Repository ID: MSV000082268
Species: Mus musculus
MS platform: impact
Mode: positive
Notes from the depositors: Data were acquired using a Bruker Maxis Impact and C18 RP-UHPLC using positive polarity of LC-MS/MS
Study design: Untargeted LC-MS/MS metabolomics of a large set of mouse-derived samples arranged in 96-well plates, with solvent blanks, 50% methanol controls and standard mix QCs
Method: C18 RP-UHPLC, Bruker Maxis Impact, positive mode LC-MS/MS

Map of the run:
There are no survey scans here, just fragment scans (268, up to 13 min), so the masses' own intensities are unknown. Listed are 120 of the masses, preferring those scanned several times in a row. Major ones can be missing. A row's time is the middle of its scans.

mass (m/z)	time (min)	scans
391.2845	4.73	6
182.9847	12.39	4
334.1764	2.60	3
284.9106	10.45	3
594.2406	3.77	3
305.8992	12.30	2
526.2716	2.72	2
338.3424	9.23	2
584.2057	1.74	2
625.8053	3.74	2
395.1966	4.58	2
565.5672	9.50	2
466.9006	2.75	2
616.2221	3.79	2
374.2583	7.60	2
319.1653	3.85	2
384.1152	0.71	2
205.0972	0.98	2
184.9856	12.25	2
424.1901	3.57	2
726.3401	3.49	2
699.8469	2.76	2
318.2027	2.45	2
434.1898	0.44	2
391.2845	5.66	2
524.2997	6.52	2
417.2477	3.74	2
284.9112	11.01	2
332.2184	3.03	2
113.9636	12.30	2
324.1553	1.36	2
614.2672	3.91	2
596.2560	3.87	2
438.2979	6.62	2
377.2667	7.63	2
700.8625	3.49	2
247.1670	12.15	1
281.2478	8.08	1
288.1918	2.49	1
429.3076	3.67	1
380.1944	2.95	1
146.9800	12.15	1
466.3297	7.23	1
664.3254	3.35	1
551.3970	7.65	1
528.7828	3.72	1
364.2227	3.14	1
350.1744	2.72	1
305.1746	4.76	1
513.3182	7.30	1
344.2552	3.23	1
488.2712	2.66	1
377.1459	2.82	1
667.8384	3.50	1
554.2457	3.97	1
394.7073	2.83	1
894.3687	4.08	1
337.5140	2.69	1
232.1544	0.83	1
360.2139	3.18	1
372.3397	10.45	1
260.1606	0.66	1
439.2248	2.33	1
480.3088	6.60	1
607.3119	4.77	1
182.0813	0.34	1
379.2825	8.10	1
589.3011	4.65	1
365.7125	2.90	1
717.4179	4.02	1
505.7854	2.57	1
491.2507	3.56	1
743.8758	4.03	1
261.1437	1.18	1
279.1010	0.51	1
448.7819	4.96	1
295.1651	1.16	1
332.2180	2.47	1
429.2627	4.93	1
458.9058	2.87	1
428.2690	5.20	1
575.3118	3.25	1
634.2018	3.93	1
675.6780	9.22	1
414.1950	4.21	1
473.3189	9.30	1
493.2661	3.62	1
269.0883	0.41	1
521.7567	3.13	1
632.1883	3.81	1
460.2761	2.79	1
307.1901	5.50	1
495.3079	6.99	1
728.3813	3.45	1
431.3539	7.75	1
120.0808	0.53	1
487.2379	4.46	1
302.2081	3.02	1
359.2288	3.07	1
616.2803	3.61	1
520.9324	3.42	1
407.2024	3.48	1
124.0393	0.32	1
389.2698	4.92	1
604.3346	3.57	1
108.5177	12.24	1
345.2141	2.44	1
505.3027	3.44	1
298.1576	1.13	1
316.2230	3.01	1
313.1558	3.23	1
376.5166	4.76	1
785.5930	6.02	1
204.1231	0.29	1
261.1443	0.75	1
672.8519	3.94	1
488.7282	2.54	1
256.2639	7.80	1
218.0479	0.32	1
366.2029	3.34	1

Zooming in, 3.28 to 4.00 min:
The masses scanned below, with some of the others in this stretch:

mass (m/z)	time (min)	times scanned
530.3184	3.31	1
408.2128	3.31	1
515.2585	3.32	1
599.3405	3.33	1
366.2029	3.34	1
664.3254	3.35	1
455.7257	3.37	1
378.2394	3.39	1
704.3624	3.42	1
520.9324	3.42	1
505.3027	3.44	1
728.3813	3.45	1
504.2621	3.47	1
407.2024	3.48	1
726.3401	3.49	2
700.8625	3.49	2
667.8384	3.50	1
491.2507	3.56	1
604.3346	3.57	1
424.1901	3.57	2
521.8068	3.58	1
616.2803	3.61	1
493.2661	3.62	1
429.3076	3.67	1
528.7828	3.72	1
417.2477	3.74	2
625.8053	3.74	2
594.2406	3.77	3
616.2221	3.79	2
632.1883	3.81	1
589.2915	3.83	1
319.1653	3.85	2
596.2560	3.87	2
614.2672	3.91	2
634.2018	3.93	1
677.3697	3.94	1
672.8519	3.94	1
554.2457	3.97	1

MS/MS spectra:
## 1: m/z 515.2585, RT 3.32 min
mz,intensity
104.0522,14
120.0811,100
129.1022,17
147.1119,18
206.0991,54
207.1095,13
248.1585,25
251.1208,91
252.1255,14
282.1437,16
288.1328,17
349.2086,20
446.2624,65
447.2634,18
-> Small ions: 129.1022 C6H13N2O+, 120.0811 C8H10N+.

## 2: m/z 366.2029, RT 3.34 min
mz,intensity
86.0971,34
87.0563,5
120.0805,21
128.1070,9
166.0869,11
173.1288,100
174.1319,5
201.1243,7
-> Tentatively Ser-Leu-Phe, CC(C)CC(NC(=O)C(N)CO)C(=O)NC(Cc1ccccc1)C(=O)O or a related isomer (C18H27N3O5, [M+H]+). Estimated probability 0.53. Class: Polypeptides.
Peak assignments: m/z 86.0971 C5H12N+; m/z 120.0805 C8H10N+; m/z 128.1070 C7H14NO+; m/z 166.0869 C9H12NO2+; m/z 173.1288 C8H17N2O2+ (C10H11NO3 lost); m/z 201.1243 C9H17N2O3+ (C9H11NO2 lost)
Possible structures for C18H27N3O5 [M+H]+ (probability): Ser-Leu-Phe, CC(C)CC(NC(=O)C(N)CO)C(=O)NC(Cc1ccccc1)C(=O)O: 0.26; Ser-Ile-Phe, CCC(C)C(NC(=O)C(N)CO)C(=O)NC(Cc1ccccc1)C(=O)O: 0.07; none of these: 0.67

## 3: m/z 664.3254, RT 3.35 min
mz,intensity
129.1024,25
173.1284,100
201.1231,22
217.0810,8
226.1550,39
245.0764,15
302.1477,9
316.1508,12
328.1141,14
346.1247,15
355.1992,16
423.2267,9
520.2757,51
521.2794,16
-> Small ions: 173.1284 C8H17N2O2+, 129.1024 C6H13N2O+.

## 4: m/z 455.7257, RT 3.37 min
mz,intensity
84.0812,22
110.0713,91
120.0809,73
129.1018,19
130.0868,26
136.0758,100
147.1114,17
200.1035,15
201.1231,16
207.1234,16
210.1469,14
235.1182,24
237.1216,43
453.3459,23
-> Small ions: 136.0758 C8H10NO+, 130.0868 C6H12NO2+, 120.0809 C8H10N+, 110.0713 C5H8N3+, 84.0812 C5H10N+.

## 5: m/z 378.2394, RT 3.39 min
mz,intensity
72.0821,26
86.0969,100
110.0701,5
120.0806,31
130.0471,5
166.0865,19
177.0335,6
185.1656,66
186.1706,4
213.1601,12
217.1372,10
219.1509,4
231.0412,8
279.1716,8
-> Likely formula C20H31N3O4 ([M+H]+, ion C20H32N3O4+). Estimated probability 0.98. Class: Polypeptides.
Peak assignments: m/z 86.0969 C5H12N+; m/z 120.0806 C8H10N+; m/z 166.0865 C9H12NO2+; m/z 185.1656 C10H21N2O+ (C10H11NO3 lost); m/z 213.1601 C11H21N2O2+ (C9H11NO2 lost)
Possible structures for C20H31N3O4 [M+H]+ (probability): Val-Leu-Phe, CC(C)CC(NC(=O)C(N)C(C)C)C(=O)NC(Cc1ccccc1)C(=O)O: 0.19; Val-Ile-Phe, CCC(C)C(NC(=O)C(N)C(C)C)C(=O)NC(Cc1ccccc1)C(=O)O: 0.08; none of these: 0.73

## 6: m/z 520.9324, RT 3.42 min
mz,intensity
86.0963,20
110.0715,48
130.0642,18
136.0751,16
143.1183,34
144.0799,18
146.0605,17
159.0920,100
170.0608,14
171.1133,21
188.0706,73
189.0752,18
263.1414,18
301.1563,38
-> Small ions: 171.1133 C8H15N2O2+, 159.0920 C10H11N2+, 143.1183 C7H15N2O+, 110.0715 C5H8N3+, 86.0963 C5H12N+.

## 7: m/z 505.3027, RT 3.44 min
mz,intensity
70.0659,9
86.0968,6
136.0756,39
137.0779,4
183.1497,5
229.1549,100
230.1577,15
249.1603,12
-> Tentatively CCC(C)C(NC(=O)C1CCCN1C(=O)C(NC(=O)C(N)Cc1ccc(O)cc1)C(C)CC)C(=O)O or a related isomer (C26H40N4O6, [M+H]+). Estimated probability 0.53.
Peak assignments: m/z 70.0659 C4H8N+; m/z 86.0968 C5H12N+; m/z 136.0756 C8H10NO+; m/z 183.1497 C10H19N2O+; m/z 229.1549 C11H21N2O3+; m/z 249.1603 C14H21N2O2+

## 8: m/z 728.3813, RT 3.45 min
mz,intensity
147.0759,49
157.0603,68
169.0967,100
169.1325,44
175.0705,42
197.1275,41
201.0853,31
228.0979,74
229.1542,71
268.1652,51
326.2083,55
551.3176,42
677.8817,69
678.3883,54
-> Small ions: 157.0603 C6H9N2O3+, 147.0759 C5H11N2O3+.

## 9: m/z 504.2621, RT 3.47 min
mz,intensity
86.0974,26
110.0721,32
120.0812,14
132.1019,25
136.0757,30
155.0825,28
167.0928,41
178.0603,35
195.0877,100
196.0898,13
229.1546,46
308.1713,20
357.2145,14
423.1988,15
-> Small ions: 167.0928 C7H11N4O+, 136.0757 C8H10NO+, 132.1019 C6H14NO2+, 120.0812 C8H10N+.

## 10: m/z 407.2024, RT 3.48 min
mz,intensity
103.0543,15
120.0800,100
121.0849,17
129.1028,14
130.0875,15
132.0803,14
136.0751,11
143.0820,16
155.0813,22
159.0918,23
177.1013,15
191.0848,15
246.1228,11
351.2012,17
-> Small ions: 159.0918 C10H11N2+, 155.0813 C7H11N2O2+, 143.0820 C6H11N2O2+, 132.0803 C9H10N+, 129.1028 C6H13N2O+, 103.0543 C8H7+.

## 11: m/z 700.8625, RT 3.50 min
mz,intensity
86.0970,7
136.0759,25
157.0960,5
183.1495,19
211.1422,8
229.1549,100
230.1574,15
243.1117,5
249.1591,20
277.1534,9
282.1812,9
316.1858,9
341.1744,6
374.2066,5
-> Small ions: 136.0759 C8H10NO+, 86.0970 C5H12N+.

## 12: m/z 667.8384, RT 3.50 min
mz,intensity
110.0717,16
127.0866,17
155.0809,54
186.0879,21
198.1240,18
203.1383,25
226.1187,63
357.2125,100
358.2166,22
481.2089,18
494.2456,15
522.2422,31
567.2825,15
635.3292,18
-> Small ions: 127.0866 C6H11N2O+.

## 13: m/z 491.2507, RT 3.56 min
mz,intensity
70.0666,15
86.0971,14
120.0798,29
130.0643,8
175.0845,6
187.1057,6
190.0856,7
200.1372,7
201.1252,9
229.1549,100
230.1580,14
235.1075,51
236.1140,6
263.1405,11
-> Best ion formula, uncertain: C24H35N4O7+. Estimated probability 0.88.
Peak assignments: m/z 86.0971 C5H12N+; m/z 130.0643 C9H8N+; m/z 190.0856 C11H12NO2+; m/z 229.1549 C11H21N2O3+; m/z 235.1075 C12H15N2O3+

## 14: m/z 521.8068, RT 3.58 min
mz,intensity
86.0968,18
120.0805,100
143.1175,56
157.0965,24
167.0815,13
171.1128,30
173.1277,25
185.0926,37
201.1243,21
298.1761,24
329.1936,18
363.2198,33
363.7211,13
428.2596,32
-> Small ions: 171.1128 C8H15N2O2+, 167.0815 C8H11N2O2+, 120.0805 C8H10N+, 86.0968 C5H12N+.

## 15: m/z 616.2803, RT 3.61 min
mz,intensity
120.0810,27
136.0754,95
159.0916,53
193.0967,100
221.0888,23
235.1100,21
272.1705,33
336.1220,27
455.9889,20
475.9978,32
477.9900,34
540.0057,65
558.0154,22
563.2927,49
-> Small ions: 159.0916 C10H11N2+, 136.0754 C8H10NO+, 120.0810 C8H10N+.

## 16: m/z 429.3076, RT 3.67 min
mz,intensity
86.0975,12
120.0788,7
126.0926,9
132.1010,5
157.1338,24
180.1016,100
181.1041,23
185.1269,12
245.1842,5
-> Likely formula C21H40N4O5 ([M+H]+, ion C21H41N4O5+). Estimated probability 0.93. Class: Polypeptides. A better scan would help confirm this.
Peak assignments: m/z 157.1338 C8H17N2O+; m/z 180.1016 C10H14NO2+

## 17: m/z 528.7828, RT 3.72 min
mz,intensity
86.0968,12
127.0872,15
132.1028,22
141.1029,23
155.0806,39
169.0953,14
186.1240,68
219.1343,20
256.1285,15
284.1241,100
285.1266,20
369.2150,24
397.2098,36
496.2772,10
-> Small ions: 141.1029 C7H13N2O+, 127.0872 C6H11N2O+, 86.0968 C5H12N+.

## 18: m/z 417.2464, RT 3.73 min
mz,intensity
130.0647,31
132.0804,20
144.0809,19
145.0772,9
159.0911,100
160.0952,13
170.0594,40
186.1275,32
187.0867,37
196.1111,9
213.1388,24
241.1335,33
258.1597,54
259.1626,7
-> Small ions: 159.0911 C10H11N2+, 144.0809 C10H10N+, 132.0804 C9H10N+, 130.0647 C9H8N+.

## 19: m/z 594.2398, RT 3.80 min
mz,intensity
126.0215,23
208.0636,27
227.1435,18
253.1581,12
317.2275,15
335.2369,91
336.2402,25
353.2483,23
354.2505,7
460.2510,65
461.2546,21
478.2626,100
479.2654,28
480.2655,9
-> Likely formula C26H43NO10S2 ([M+H]+, ion C26H44NO10S2+).

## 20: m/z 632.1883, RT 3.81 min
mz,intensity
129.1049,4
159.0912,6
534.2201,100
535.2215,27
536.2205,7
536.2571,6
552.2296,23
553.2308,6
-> Precursor loses SO3 to 552.2296. Small ions: 159.0912 C10H11N2+.

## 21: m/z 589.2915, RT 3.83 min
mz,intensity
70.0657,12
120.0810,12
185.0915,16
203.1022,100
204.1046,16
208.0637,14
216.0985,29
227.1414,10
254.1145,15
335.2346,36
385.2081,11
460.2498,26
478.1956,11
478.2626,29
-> Precursor loses C5H7NO3 to 460.2498. Small ions: 120.0810 C8H10N+, 70.0657 C4H8N+.

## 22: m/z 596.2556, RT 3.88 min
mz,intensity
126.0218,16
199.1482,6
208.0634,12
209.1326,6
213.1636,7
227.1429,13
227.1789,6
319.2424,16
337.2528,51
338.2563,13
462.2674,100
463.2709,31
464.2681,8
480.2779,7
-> The ion is C26H46NO10S2+.

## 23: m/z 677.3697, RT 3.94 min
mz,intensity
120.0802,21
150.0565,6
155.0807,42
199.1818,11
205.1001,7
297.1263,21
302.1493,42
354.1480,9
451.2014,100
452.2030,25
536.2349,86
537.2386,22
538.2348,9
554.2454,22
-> Likely formula C33H52N6O7S ([M+H]+, ion C33H53N6O7S+). Estimated probability 0.90. Class: Polypeptides.
Peak assignments: m/z 120.0802 C8H10N+; m/z 155.0807 C7H11N2O2+; m/z 205.1001 C8H17N2O2S+; m/z 451.2014 C21H31N4O5S+; m/z 536.2349 C30H36N2O5S+•; m/z 538.2348 C24H36N5O7S+ (C9H17N lost); m/z 554.2454 C30H38N2O6S+•

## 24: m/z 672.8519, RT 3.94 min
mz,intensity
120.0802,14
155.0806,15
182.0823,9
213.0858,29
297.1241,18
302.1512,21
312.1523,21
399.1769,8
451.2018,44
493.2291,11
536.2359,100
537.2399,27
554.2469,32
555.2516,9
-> Small ions: 120.0802 C8H10N+.

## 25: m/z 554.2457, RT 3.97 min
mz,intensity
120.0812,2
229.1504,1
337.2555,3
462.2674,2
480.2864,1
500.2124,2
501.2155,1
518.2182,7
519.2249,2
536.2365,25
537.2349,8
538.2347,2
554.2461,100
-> Precursor loses H2O to 536.2365. Small ions: 120.0812 C8H10N+.

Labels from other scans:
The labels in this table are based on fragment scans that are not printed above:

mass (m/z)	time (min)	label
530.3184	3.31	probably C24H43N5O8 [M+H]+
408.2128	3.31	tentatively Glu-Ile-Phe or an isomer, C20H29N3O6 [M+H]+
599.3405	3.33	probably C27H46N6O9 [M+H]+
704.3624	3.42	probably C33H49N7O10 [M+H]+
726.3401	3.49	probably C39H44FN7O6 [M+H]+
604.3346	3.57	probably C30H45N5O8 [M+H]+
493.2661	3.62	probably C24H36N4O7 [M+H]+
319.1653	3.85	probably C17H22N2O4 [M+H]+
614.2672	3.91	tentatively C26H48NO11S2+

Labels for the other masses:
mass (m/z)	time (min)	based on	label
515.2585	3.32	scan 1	unlabelled
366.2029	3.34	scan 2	tentatively Ser-Leu-Phe or an isomer, C18H27N3O5 [M+H]+
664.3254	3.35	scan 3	unlabelled
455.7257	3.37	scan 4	unlabelled
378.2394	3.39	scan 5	probably C20H31N3O4 [M+H]+
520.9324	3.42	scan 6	unlabelled
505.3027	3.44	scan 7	tentatively CCC(C)C(NC(=O)C1CCCN1C(=O)C(NC(=O)C(N)Cc1ccc(O)cc1)C(C)CC)C(=O)O or an isomer, C26H40N4O6 [M+H]+
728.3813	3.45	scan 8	unlabelled
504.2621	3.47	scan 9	unlabelled
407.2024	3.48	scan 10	unlabelled
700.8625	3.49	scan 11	unlabelled
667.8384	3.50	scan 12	unlabelled
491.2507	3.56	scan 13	tentatively C24H35N4O7+
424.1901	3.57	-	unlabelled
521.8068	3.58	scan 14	unlabelled
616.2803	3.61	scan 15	unlabelled
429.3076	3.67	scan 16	probably C21H40N4O5 [M+H]+
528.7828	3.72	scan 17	unlabelled
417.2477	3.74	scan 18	unlabelled
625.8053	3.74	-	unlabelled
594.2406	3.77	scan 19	probably C26H43NO10S2 [M+H]+
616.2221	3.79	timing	probably [M+Na]+ of the molecule that gives 594.2406 (C26H43NO10S2)
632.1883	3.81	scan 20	unlabelled
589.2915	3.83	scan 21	unlabelled
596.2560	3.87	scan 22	probably C26H46NO10S2+
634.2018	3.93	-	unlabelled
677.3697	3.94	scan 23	probably C33H52N6O7S [M+H]+
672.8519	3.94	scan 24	unlabelled
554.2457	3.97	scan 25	unlabelled

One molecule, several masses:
- At 3.77 min, 2 masses probably come from one molecule, C26H43NO10S2: 594.2406 [M+H]+ and 616.2221 [M+Na]+.